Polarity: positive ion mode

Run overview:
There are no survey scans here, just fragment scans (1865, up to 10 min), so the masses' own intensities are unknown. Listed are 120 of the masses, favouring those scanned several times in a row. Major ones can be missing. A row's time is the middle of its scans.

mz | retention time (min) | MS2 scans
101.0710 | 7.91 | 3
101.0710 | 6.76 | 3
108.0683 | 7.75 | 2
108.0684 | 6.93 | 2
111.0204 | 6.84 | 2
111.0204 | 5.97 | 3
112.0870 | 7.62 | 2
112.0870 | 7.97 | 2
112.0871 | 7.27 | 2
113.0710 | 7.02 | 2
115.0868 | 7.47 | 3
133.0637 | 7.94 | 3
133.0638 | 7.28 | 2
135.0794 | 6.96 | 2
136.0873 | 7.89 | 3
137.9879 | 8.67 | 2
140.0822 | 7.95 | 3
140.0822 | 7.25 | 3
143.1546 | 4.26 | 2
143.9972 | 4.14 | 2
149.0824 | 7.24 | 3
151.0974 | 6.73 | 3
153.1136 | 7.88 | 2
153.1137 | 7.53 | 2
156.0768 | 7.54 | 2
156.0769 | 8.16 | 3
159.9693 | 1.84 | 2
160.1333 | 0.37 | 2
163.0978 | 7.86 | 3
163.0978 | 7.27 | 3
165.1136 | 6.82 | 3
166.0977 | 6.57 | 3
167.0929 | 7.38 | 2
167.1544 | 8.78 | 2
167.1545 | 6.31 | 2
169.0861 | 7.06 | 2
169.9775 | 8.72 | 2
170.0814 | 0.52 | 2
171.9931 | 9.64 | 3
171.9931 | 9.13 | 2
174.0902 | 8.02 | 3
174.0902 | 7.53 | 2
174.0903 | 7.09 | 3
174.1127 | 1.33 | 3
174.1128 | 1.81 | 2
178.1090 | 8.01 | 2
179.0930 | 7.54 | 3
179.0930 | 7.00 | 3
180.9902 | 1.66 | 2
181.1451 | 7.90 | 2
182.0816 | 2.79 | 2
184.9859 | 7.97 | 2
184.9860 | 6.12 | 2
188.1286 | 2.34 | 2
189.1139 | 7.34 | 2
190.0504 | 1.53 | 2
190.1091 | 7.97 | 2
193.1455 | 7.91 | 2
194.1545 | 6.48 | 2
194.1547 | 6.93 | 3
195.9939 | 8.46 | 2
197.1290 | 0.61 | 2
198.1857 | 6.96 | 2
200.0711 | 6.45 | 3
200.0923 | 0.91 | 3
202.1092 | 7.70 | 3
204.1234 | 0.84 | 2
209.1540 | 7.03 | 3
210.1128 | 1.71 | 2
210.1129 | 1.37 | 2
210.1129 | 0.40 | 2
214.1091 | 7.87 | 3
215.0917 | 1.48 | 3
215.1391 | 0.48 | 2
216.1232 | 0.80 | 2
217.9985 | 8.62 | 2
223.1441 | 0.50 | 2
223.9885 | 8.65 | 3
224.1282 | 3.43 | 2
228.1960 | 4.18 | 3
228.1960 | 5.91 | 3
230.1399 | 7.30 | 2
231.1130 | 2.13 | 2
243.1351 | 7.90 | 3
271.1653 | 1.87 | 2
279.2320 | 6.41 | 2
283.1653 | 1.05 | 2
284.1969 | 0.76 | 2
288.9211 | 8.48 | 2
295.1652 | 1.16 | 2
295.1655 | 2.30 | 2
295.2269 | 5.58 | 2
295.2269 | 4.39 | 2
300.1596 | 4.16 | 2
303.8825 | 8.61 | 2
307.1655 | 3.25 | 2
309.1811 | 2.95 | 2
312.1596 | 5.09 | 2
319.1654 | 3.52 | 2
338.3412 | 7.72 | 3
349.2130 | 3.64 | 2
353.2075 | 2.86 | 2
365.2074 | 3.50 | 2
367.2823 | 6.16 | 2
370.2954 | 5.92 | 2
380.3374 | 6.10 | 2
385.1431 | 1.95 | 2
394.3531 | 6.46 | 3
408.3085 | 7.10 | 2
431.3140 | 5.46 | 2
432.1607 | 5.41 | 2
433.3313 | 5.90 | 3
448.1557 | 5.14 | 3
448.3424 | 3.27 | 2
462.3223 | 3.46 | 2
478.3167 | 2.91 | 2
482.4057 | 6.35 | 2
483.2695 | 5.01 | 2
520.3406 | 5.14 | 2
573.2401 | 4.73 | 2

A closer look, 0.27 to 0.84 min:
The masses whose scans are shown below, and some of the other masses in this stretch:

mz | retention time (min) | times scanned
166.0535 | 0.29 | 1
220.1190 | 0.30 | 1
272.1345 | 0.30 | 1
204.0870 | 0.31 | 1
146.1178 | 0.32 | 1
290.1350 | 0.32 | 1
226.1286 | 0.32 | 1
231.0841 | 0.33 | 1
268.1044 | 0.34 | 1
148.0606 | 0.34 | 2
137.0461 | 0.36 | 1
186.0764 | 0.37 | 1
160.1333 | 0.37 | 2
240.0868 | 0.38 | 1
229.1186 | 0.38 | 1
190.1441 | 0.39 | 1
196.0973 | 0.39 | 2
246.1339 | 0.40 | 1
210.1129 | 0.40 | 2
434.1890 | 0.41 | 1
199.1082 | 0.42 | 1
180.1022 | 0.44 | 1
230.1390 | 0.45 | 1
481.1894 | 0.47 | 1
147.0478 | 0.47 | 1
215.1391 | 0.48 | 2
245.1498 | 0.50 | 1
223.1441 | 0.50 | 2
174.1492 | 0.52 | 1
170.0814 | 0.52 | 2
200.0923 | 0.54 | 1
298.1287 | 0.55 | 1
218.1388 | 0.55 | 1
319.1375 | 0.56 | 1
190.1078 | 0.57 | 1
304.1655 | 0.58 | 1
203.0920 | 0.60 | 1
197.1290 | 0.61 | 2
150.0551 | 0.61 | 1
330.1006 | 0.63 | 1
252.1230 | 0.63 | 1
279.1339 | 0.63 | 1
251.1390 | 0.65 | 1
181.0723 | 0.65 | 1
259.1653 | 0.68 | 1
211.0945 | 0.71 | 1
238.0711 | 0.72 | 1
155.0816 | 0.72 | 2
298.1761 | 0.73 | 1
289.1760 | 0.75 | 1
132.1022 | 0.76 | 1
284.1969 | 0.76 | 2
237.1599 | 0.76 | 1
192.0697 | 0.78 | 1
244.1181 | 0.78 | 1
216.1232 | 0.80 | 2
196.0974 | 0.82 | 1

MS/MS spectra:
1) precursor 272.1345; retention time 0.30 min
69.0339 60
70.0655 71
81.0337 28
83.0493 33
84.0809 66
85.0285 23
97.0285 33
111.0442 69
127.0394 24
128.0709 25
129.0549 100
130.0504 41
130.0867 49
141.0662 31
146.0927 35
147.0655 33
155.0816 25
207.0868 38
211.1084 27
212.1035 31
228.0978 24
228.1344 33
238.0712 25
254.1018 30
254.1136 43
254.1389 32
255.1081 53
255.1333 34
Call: Losses from the precursor: NH3 to 255.1081. Low-mass fragments fit 155.0816 C7H11N2O2+, 146.0927 C5H12N3O2+, 141.0662 C6H9N2O2+, 70.0655 C4H8N+, 69.0339 C4H5O+. Often a marker: 70.0655 (proline immonium); isomers are possible. Ranked ion formulas (unconfirmed): C9H22NO8+, score 0.43; C10H18N5O4+, score 0.15. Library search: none.

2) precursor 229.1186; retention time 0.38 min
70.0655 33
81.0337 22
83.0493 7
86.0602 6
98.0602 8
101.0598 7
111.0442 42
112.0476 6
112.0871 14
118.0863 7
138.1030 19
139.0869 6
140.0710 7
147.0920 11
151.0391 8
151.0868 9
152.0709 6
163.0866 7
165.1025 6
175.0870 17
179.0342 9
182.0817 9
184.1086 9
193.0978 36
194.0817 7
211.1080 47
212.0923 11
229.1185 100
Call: Composition C10H17N2O4+; not identified further. Estimated probability 0.99. Likely class: Carboxylic acids and derivatives.
Peaks: 229.1185: C10H17N2O4+ (precursor); 212.0923: C10H14NO4+ (loss of NH3); 211.1080: C10H15N2O3+ (loss of H2O); 194.0817: C10H12NO3+ (loss of H2O + NH3); 193.0978: C10H13N2O2+ (loss of 2 H2O); 182.0817: C9H12NO3+ (loss of CH5NO); 175.0870: C10H11N2O+ (loss of 3 H2O); 165.1025: C9H13N2O+ (loss of CH2O2 + H2O); 163.0866: C9H11N2O+; 152.0709: C8H10NO2+ (loss of C2H7NO2); 151.0868: C8H11N2O+ (loss of C2H6O3); 151.0391: C8H7O3+; 147.0920: C9H11N2+; 140.0710: C7H10NO2+ (loss of C3H7NO2); 139.0869: C7H11N2O+ (loss of C3H6O3); 118.0863: C5H12NO2+; 111.0442: C6H7O2+; 101.0598: C5H9O2+; 98.0602: C5H8NO+; 86.0602: C4H8NO+; 83.0493: C5H7O+; 81.0337: C5H5O+; 70.0655: C4H8N+

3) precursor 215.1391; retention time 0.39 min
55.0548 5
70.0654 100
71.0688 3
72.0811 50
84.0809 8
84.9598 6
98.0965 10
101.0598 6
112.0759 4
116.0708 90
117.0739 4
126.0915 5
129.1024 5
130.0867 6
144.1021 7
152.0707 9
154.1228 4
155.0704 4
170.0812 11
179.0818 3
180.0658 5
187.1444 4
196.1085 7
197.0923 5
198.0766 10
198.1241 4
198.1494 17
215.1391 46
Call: Ion C10H19N2O3+, likely [M+H]+ of C10H18N2O3; structure open. Estimated probability 0.98. Likely class: Carboxylic acids and derivatives.
Peaks: 215.1391: C10H19N2O3+ (precursor); 170.0812: C8H12NO3+ (loss of C2H7N); 155.0704: C8H11O3+ (loss of C2H8N2); 152.0707: C8H10NO2+; 144.1021: C7H14NO2+ (loss of C3H5NO); 130.0867: C6H12NO2+ (loss of C4H7NO); 129.1024: C6H13N2O+ (loss of C4H6O2); 126.0915: C7H12NO+ (loss of C3H7NO2); 116.0708: C5H10NO2+ (loss of C5H9NO); 101.0598: C5H9O2+; 98.0965: C6H12N+; 84.0809: C5H10N+; 72.0811: C4H10N+; 70.0654: C4H8N+; 55.0548: C4H7+

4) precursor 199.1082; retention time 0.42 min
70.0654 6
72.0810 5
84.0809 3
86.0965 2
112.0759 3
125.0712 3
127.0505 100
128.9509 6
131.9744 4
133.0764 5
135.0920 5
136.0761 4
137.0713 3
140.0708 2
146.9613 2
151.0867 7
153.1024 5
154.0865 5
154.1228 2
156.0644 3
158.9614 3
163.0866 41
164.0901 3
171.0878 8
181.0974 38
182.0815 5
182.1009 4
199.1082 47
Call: Ion C9H15N2O3+, likely [M+H]+ of C9H14N2O3; structure open. Estimated probability 0.72.
Peaks: 199.1082: C9H15N2O3+ (precursor); 182.0815: C9H12NO3+ (loss of NH3); 181.0974: C9H13N2O2+ (loss of H2O); 163.0866: C9H11N2O+ (loss of 2 H2O); 154.0865: C8H12NO2+ (loss of CH3NO); 153.1024: C8H13N2O+ (loss of CH2O2); 151.0867: C8H11N2O+ (loss of CH4O2); 135.0920: C8H11N2+ (loss of CH2O2 + H2O); 133.0764: C8H9N2+; 127.0505: C5H7N2O2+ (loss of C4H8O); 72.0810: C4H10N+; 70.0654: C4H8N+

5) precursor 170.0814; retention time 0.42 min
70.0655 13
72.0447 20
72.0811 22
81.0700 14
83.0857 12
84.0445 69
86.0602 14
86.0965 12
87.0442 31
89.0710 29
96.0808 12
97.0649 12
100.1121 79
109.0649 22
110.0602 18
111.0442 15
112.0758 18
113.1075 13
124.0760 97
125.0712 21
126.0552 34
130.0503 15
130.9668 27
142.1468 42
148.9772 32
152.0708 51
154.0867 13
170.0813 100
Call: Composition C8H12NO3+; not identified further. Estimated probability 0.99.
Peaks: 170.0813: C8H12NO3+ (precursor); 152.0708: C8H10NO2+ (loss of H2O); 130.0503: C5H8NO3+ (loss of C3H4); 126.0552: C6H8NO2+ (loss of C2H4O); 124.0760: C7H10NO+ (loss of CH2O2); 112.0758: C6H10NO+ (loss of C2H2O2); 111.0442: C6H7O2+ (loss of C2H5NO); 110.0602: C6H8NO+ (loss of C2H4O2); 109.0649: C7H9O+ (loss of CH3NO2); 97.0649: C6H9O+ (loss of C2H3NO2); 96.0808: C6H10N+ (loss of C2H2O3); 87.0442: C4H7O2+ (loss of C4H5NO); 86.0965: C5H12N+ (loss of C3O3); 86.0602: C4H8NO+ (loss of C4H4O2); 84.0445: C4H6NO+ (loss of C4H6O2); 83.0857: C6H11+ (loss of C2HNO3); 81.0700: C6H9+ (loss of C2H3NO3); 72.0811: C4H10N+ (loss of C4H2O3); 72.0447: C3H6NO+ (loss of C5H6O2); 70.0655: C4H8N+

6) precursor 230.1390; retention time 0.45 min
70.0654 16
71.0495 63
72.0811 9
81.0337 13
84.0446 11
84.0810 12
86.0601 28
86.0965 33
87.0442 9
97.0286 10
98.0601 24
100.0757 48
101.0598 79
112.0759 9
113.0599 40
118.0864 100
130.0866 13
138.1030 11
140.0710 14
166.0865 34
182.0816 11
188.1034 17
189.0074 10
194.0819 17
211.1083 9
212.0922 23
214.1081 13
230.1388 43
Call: Ion C11H20NO4+, likely [M+H]+ of C11H19NO4; structure open. Estimated probability 0.96. Likely class: Carboxylic acids and derivatives.
Peaks: 230.1388: C11H20NO4+ (precursor); 214.1081: C10H16NO4+ (loss of CH4); 182.0816: C9H12NO3+; 166.0865: C9H12NO2+; 140.0710: C7H10NO2+ (loss of C4H10O2); 130.0866: C6H12NO2+; 118.0864: C5H12NO2+; 113.0599: C6H9O2+; 112.0759: C6H10NO+; 101.0598: C5H9O2+; 100.0757: C5H10NO+; 98.0601: C5H8NO+; 97.0286: C5H5O2+; 87.0442: C4H7O2+; 86.0965: C5H12N+; 86.0601: C4H8NO+; 84.0810: C5H10N+; 84.0446: C4H6NO+; 81.0337: C5H5O+; 72.0811: C4H10N+; 71.0495: C4H7O+; 70.0654: C4H8N+
Candidates for C11H19NO4 [M+H]+, with the chance of each: 3-methyl-2-(5-oxohexanoylamino)butanoic acid, CC(=O)CCCC(=O)NC(C(=O)O)C(C)C (0.16); CCCC(=O)CC(=O)NC(C(=O)O)C(C)C (in silico) (0.11); none of these (0.73)

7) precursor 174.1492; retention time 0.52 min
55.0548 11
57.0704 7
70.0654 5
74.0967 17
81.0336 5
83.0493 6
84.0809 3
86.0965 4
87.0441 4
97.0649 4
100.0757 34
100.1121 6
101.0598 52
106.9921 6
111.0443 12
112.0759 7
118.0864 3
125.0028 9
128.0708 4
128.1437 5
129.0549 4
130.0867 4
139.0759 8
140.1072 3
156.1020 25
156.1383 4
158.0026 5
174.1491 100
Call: Ion C9H20NO2+, likely [M+H]+ of C9H19NO2; structure open. Estimated probability 0.94.
Peaks: 174.1491: C9H20NO2+ (precursor); 156.1383: C9H18NO+ (loss of H2O); 140.1072: C8H14NO+; 130.0867: C6H12NO2+ (loss of C3H8); 128.1437: C8H18N+ (loss of CH2O2); 118.0864: C5H12NO2+ (loss of C4H8); 112.0759: C6H10NO+; 101.0598: C5H9O2+ (loss of C4H11N); 100.1121: C6H14N+ (loss of C3H6O2); 100.0757: C5H10NO+ (loss of C4H10O); 97.0649: C6H9O+; 87.0441: C4H7O2+ (loss of C5H13N); 86.0965: C5H12N+ (loss of C4H8O2); 84.0809: C5H10N+ (loss of C4H10O2); 83.0493: C5H7O+; 81.0336: C5H5O+; 74.0967: C4H12N+; 70.0654: C4H8N+; 57.0704: C4H9+; 55.0548: C4H7+

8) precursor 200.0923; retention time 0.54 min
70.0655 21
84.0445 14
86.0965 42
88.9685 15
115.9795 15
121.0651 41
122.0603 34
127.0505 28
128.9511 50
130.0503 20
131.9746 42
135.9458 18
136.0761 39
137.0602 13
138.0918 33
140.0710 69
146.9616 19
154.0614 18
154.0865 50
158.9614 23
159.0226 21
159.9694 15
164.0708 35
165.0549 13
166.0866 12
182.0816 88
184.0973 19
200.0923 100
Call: Composition C9H14NO4+; not identified further. Estimated probability 0.99.
Peaks: 200.0923: C9H14NO4+ (precursor); 182.0816: C9H12NO3+ (loss of H2O); 165.0549: C9H9O3+ (loss of H2O + NH3); 164.0708: C9H10NO2+ (loss of 2 H2O); 154.0865: C8H12NO2+ (loss of CH2O2); 140.0710: C7H10NO2+ (loss of C2H4O2); 138.0918: C8H12NO+ (loss of CH2O3); 137.0602: C8H9O2+ (loss of CH5NO2); 136.0761: C8H10NO+ (loss of CH2O2 + H2O); 130.0503: C5H8NO3+ (loss of C4H6O); 122.0603: C7H8NO+ (loss of C2H6O3); 121.0651: C8H9O+ (loss of CH5NO3); 86.0965: C5H12N+; 84.0445: C4H6NO+; 70.0655: C4H8N+

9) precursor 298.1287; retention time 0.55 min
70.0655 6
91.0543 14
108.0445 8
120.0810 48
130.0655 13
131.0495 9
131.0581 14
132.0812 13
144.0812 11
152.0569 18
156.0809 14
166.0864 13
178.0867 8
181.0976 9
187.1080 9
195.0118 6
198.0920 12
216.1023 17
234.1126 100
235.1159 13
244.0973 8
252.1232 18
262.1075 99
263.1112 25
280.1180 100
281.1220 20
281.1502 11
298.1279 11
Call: Ion C14H20NO6+, likely [M+H]+ of C14H19NO6; structure open. Estimated probability 0.95. Likely class: Carboxylic acids and derivatives.
Peaks: 298.1279: C14H20NO6+ (precursor); 280.1180: C14H18NO5+ (loss of H2O); 262.1075: C14H16NO4+ (loss of 2 H2O); 252.1232: C13H18NO4+ (loss of CH2O2); 244.0973: C14H14NO3+ (loss of 3 H2O); 234.1126: C13H16NO3+ (loss of CH2O2 + H2O); 216.1023: C13H14NO2+; 198.0920: C13H12NO+; 178.0867: C10H12NO2+; 166.0864: C9H12NO2+; 156.0809: C11H10N+; 144.0812: C10H10N+; 132.0812: C9H10N+; 131.0495: C9H7O+; 130.0655: C9H8N+; 120.0810: C8H10N+; 108.0445: C6H6NO+; 91.0543: C7H7+; 70.0655: C4H8N+
Candidates for C14H19NO6 [M+H]+, with the chance of each: O=C(O)C(Cc1ccccc1)NCC1(O)OCC(O)C1O (0.24); O=C(O)C(Cc1ccccc1)NCC(=O)C(O)C(O)CO (0.19); none of these (0.57)

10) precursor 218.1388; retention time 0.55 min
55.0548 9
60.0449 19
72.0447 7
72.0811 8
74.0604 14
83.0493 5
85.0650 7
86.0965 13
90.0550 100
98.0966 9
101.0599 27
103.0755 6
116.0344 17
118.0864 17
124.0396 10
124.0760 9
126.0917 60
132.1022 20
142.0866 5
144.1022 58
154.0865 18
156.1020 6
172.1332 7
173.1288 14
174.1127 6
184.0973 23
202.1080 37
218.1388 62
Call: Composition C10H20NO4+; not identified further. Estimated probability 1.00. Likely class: Carboxylic acids and derivatives.
Peaks: 218.1388: C10H20NO4+ (precursor); 202.1080: C9H16NO4+ (loss of CH4); 184.0973: C9H14NO3+; 174.1127: C8H16NO3+ (loss of C2H4O); 172.1332: C9H18NO2+ (loss of CH2O2); 156.1020: C8H14NO2+ (loss of C2H6O2); 154.0865: C8H12NO2+; 144.1022: C7H14NO2+ (loss of C3H6O2); 142.0866: C7H12NO2+ (loss of C3H8O2); 132.1022: C6H14NO2+ (loss of C4H6O2); 126.0917: C7H12NO+ (loss of C3H8O3); 124.0760: C7H10NO+; 118.0864: C5H12NO2+; 116.0344: C4H6NO3+; 103.0755: C5H11O2+; 101.0599: C5H9O2+; 98.0966: C6H12N+; 90.0550: C3H8NO2+; 86.0965: C5H12N+; 85.0650: C5H9O+; 83.0493: C5H7O+; 74.0604: C3H8NO+; 72.0811: C4H10N+; 72.0447: C3H6NO+; 60.0449: C2H6NO+; 55.0548: C4H7+

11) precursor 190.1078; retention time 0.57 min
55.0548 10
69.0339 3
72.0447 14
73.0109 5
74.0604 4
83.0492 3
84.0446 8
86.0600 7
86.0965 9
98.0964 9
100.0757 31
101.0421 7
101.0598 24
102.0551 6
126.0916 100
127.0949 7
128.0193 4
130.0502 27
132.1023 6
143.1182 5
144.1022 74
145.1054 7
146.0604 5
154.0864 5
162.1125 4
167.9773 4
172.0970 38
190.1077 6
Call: Composition C8H16NO4+; not identified further. Estimated probability 1.00. Likely class: Carboxylic acids and derivatives.
Peaks: 190.1077: C8H16NO4+ (precursor); 172.0970: C8H14NO3+ (loss of H2O); 154.0864: C8H12NO2+ (loss of 2 H2O); 144.1022: C7H14NO2+ (loss of CH2O2); 132.1023: C6H14NO2+ (loss of C2H2O2); 130.0502: C5H8NO3+ (loss of C3H8O); 126.0916: C7H12NO+ (loss of CH2O2 + H2O); 102.0551: C4H8NO2+ (loss of C4H8O2); 101.0598: C5H9O2+ (loss of C3H7NO2); 100.0757: C5H10NO+ (loss of C3H6O3); 98.0964: C6H12N+ (loss of C2H4O4); 86.0965: C5H12N+; 86.0600: C4H8NO+; 84.0446: C4H6NO+; 72.0447: C3H6NO+; 55.0548: C4H7+

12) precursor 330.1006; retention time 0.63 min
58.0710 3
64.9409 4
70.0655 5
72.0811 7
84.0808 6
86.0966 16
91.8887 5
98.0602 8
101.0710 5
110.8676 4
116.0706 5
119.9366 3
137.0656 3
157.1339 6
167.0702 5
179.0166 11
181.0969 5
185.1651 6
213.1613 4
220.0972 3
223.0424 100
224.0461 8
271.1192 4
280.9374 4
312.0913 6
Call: Low-mass fragments fit 101.0710 C4H9N2O+, 98.0602 C5H8NO+, 86.0966 C5H12N+, 84.0808 C5H10N+, 72.0811 C4H10N+, 70.0655 C4H8N+. Often a marker: 86.0966 (leucine or isoleucine immonium); isomers are possible. Ranked ion formulas (unconfirmed): C14H20NO6S+, score 0.43; C16H17N3O3P+, score 0.12. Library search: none.

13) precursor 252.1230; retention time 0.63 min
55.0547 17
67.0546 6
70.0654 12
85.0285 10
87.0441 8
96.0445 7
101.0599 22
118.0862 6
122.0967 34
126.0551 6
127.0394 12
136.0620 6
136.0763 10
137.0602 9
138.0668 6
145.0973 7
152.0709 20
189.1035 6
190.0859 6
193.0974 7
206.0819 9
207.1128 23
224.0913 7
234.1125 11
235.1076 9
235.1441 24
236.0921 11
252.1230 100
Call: Composition C13H18NO4+; not identified further. Estimated probability 0.96.
Peaks: 252.1230: C13H18NO4+ (precursor); 236.0921: C12H14NO4+ (loss of CH4); 234.1125: C13H16NO3+ (loss of H2O); 224.0913: C11H14NO4+ (loss of C2H4); 206.0819: C11H12NO3+ (loss of C2H6O); 190.0859: C11H12NO2+ (loss of C2H6O2); 152.0709: C8H10NO2+; 138.0668: C8H10O2+•; 137.0602: C8H9O2+; 136.0763: C8H10NO+; 127.0394: C6H7O3+; 126.0551: C6H8NO2+; 122.0967: C8H12N+; 118.0862: C5H12NO2+; 101.0599: C5H9O2+; 96.0445: C5H6NO+; 87.0441: C4H7O2+; 85.0285: C4H5O2+; 70.0654: C4H8N+; 67.0546: C5H7+; 55.0547: C4H7+

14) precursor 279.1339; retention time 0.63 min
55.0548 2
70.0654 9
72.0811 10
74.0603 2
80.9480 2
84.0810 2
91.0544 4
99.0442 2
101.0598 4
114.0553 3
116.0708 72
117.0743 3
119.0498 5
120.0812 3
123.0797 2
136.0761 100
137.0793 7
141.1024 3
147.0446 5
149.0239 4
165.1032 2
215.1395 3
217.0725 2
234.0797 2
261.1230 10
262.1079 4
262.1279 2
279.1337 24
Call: tyrosyl-proline, C14H18N2O4, [M+H]+, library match (level 2). SMILES NC(Cc1ccc(O)cc1)C(=O)N1CCCC1C(=O)O. (Carboxylic acids and derivatives).
Peaks: 279.1337: C14H19N2O4+ (precursor); 262.1079: C14H16NO4+ (loss of NH3); 149.0239: C8H5O3+; 147.0446: C9H7O2+; 136.0761: C8H10NO+ tyrosine immonium; 120.0812: C8H10N+ phenylalanine immonium; 119.0498: C8H7O+; 116.0708: C5H10NO2+; 114.0553: C5H8NO2+; 91.0544: C7H7+ benzyl/tropylium; 84.0810: C5H10N+; 72.0811: C4H10N+; 70.0654: C4H8N+ pyrrolinium (proline/pyrrolidine immonium)

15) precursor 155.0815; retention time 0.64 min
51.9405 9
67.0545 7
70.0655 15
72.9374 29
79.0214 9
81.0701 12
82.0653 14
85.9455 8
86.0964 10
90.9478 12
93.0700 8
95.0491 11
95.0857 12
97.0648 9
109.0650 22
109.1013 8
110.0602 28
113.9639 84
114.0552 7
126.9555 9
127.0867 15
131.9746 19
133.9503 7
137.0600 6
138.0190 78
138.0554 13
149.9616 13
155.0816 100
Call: Ion formula probably C7H11N2O2+.

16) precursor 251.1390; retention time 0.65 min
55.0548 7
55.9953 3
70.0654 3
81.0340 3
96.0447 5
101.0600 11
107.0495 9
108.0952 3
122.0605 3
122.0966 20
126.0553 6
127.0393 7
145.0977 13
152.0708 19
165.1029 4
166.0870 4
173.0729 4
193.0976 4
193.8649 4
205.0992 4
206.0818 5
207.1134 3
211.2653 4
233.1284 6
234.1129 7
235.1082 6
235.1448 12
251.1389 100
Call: Composition C13H19N2O3+; not identified further. Estimated probability 0.96.
Peaks: 251.1389: C13H19N2O3+ (precursor); 235.1082: C12H15N2O3+ (loss of CH4); 234.1129: C13H16NO3+ (loss of NH3); 233.1284: C13H17N2O2+ (loss of H2O); 207.1134: C11H15N2O2+ (loss of C2H4O); 206.0818: C11H12NO3+ (loss of C2H7N); 193.0976: C10H13N2O2+ (loss of C3H6O); 166.0870: C9H12NO2+ (loss of C4H7NO); 165.1029: C9H13N2O+ (loss of C4H6O2); 152.0708: C8H10NO2+ (loss of C5H9NO); 145.0977: C6H13N2O2+; 127.0393: C6H7O3+; 126.0553: C6H8NO2+; 122.0966: C8H12N+; 122.0605: C7H8NO+; 107.0495: C7H7O+; 101.0600: C5H9O2+; 96.0447: C5H6NO+; 81.0340: C5H5O+; 70.0654: C4H8N+; 55.0548: C4H7+
Candidates for C13H18N2O3 [M+H]+, with the chance of each: Cladosin C (major tautomer), CC(C)=C1NC(=O)C(C(=N)C=CCC(C)O)=C1O (0.12); NCCCCNC(=O)C(=O)Cc1ccc(O)cc1 (in silico) (0.05); 2-(5-aminopentanoylamino)-2-phenylacetic acid, NCCCCC(=O)NC(C(=O)O)c1ccccc1 (0.03); none of these (0.80)

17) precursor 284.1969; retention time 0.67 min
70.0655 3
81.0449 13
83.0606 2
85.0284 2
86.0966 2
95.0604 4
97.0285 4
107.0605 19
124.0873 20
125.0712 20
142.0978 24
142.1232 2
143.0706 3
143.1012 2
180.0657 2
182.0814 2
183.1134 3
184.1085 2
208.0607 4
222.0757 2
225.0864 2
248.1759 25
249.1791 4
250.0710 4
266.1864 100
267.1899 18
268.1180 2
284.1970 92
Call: Ion C14H26N3O3+, likely [M+H]+ of C14H25N3O3; structure open. Estimated probability 0.91.
Peaks: 284.1970: C14H26N3O3+ (precursor); 266.1864: C14H24N3O2+ (loss of H2O); 248.1759: C14H22N3O+ (loss of 2 H2O); 142.0978: C6H12N3O+; 125.0712: C6H9N2O+; 124.0873: C6H10N3+; 107.0605: C6H7N2+; 97.0285: C5H5O2+; 81.0449: C4H5N2+
Candidates for C14H25N3O3 [M+H]+, with the chance of each: CCCCCC(O)CC(=O)NC(CO)Cc1cnc[nH]1 (in silico) (0.06); O=C(CCCCCCCO)NC(CO)Cc1cnc[nH]1 (in silico) (0.03); CCC(O)CCCCC(=O)NC(CO)Cc1cnc[nH]1 (in silico) (0.03); none of these (0.88)

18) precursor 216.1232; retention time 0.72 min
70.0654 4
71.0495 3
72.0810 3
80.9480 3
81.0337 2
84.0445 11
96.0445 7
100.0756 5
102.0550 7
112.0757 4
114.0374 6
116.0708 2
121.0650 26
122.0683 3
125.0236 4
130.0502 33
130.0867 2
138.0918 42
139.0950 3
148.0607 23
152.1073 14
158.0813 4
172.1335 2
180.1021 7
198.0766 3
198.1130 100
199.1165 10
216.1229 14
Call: Ion C10H18NO4+, likely [M+H]+ of C10H17NO4; structure open. Estimated probability 0.94.
Peaks: 216.1229: C10H18NO4+ (precursor); 198.1130: C10H16NO3+ (loss of H2O); 180.1021: C10H14NO2+ (loss of 2 H2O); 158.0813: C7H12NO3+ (loss of C3H6O); 152.1073: C9H14NO+ (loss of CH2O2 + H2O); 148.0607: C5H10NO4+ (loss of C5H8); 138.0918: C8H12NO+ (loss of C2H6O3); 130.0502: C5H8NO3+ (loss of C5H10O); 121.0650: C8H9O+; 112.0757: C6H10NO+; 102.0550: C4H8NO2+; 100.0756: C5H10NO+; 96.0445: C5H6NO+; 84.0445: C4H6NO+

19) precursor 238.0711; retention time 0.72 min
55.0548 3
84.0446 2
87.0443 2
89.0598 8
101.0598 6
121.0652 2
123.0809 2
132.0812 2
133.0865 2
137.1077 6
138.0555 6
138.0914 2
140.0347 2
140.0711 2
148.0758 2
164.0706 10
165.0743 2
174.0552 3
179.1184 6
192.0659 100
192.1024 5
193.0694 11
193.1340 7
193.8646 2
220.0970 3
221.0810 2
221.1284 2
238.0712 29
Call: Ion C11H12NO5+, likely [M+H]+ of C11H11NO5; structure open. Estimated probability 0.92.
Peaks: 238.0712: C11H12NO5+ (precursor); 192.0659: C10H10NO3+ (loss of CH2O2); 164.0706: C9H10NO2+ (loss of C2H2O3); 138.0555: C7H8NO2+; 101.0598: C5H9O2+

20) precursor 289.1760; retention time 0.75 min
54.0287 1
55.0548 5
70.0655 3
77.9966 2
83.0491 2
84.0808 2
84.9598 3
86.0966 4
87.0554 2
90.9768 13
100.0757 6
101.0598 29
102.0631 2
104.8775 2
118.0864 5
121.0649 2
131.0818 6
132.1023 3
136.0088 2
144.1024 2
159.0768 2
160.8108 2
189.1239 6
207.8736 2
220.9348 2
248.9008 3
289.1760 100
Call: Composition C13H25N2O5+; not identified further. Estimated probability 1.00.
Peaks: 289.1760: C13H25N2O5+ (precursor); 189.1239: C8H17N2O3+; 159.0768: C6H11N2O3+; 144.1024: C7H14NO2+; 132.1023: C6H14NO2+; 131.0818: C5H11N2O2+; 121.0649: C8H9O+; 118.0864: C5H12NO2+; 101.0598: C5H9O2+; 100.0757: C5H10NO+; 87.0554: C3H7N2O+; 86.0966: C5H12N+; 84.0808: C5H10N+; 83.0491: C5H7O+; 77.9966: C4NO+; 70.0655: C4H8N+; 55.0548: C4H7+

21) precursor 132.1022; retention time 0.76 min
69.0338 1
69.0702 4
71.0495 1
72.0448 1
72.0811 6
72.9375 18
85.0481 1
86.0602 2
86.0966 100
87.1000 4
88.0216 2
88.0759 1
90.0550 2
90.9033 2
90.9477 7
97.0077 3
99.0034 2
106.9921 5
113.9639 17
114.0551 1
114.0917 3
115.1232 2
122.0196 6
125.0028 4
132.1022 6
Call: Ion C6H14NO2+, likely [M+H]+ of C6H13NO2; structure open. Estimated probability 0.99. Likely class: Carboxylic acids and derivatives.
Peaks: 132.1022: C6H14NO2+ (precursor); 86.0966: C5H12N+ (loss of CH2O2); 72.0811: C4H10N+ (loss of C2H4O2); 69.0702: C5H9+ (loss of CH5NO2)
Candidates for C6H13NO2 [M+H]+, with the chance of each: Leucine, CC(C)CC(N)C(=O)O (0.29); Isoleucine, CCC(C)C(N)C(=O)O (0.12); Norleucine, CCCCC(N)C(=O)O (0.05); none of these (0.54)

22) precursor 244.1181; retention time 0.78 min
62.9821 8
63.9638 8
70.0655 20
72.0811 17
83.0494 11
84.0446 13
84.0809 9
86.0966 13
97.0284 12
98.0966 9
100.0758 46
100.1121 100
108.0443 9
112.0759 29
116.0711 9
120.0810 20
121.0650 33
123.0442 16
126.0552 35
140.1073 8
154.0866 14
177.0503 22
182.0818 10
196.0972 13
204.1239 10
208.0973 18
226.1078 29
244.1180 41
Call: Composition C11H18NO5+; not identified further. Estimated probability 0.98.
Peaks: 244.1180: C11H18NO5+ (precursor); 226.1078: C11H16NO4+ (loss of H2O); 208.0973: C11H14NO3+ (loss of 2 H2O); 196.0972: C10H14NO3+ (loss of CH4O2); 182.0818: C9H12NO3+ (loss of C2H6O2); 154.0866: C8H12NO2+ (loss of C3H6O3); 140.1073: C8H14NO+; 126.0552: C6H8NO2+; 123.0442: C7H7O2+; 121.0650: C8H9O+; 120.0810: C8H10N+; 116.0711: C5H10NO2+; 112.0759: C6H10NO+; 108.0443: C6H6NO+; 100.1121: C6H14N+; 100.0758: C5H10NO+; 98.0966: C6H12N+; 97.0284: C5H5O2+; 86.0966: C5H12N+; 84.0809: C5H10N+; 84.0446: C4H6NO+; 83.0494: C5H7O+; 72.0811: C4H10N+; 70.0655: C4H8N+

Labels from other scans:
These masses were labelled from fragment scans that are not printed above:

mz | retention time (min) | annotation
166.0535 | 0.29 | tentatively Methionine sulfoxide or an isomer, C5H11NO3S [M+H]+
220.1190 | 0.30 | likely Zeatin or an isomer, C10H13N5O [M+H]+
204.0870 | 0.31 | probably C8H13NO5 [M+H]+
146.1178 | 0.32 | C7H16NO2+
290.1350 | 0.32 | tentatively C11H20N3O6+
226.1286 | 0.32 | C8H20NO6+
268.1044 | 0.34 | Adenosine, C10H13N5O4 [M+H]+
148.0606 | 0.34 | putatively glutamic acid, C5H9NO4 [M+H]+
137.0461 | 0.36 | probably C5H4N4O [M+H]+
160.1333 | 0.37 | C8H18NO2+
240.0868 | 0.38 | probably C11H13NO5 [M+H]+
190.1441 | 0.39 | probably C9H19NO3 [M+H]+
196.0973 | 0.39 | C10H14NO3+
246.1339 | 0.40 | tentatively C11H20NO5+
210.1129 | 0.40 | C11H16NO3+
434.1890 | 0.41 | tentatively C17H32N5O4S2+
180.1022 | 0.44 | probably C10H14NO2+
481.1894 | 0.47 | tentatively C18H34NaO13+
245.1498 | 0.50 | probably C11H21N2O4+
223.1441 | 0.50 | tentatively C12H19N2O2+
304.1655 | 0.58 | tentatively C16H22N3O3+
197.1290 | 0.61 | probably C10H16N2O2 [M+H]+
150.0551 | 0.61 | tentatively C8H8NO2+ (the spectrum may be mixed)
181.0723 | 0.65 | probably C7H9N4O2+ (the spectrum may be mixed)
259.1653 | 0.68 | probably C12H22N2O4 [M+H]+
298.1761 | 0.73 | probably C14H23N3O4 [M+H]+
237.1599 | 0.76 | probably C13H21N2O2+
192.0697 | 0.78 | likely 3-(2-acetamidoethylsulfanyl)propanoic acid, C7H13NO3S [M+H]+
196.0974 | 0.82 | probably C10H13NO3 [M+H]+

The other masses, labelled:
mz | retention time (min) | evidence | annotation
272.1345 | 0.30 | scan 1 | unlabelled
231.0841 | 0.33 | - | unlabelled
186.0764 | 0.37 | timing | probably [M+H-H2O]+ of the molecule that gives 204.0870 (C8H13NO5)
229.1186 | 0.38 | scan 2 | C10H17N2O4+
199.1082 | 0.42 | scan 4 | probably C9H14N2O3 [M+H]+
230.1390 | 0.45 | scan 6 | probably C11H19NO4 [M+H]+
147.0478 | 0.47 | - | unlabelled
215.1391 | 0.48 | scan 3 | probably C10H18N2O3 [M+H]+
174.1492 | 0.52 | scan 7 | probably C9H19NO2 [M+H]+
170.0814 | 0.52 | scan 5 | C8H12NO3+
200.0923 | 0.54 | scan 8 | C9H14NO4+
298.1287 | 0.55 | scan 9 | probably C14H19NO6 [M+H]+
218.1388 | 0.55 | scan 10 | C10H20NO4+
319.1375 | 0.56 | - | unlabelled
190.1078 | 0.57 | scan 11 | C8H16NO4+
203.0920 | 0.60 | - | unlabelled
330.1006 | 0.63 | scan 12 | unlabelled
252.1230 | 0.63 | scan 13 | C13H18NO4+
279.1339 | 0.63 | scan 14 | putatively tyrosyl-proline, C14H18N2O4 [M+H]+
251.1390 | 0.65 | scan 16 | C13H19N2O3+
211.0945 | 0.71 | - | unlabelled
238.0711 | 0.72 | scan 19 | probably C11H11NO5 [M+H]+
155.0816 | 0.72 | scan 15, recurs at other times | tentatively C7H11N2O2+ (perhaps background, or a peak's tail)
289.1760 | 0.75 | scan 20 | C13H25N2O5+
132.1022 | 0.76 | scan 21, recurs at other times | probably C6H13NO2 [M+H]+ (perhaps background, or a peak's tail)
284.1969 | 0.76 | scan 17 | probably C14H25N3O3 [M+H]+
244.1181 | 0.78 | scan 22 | C11H18NO5+
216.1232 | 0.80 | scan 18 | probably C10H17NO4 [M+H]+

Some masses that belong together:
- At 0.31 min, 2 masses probably come from one molecule, C8H13NO5: 204.0870 [M+H]+ and 186.0764 [M+H-H2O]+.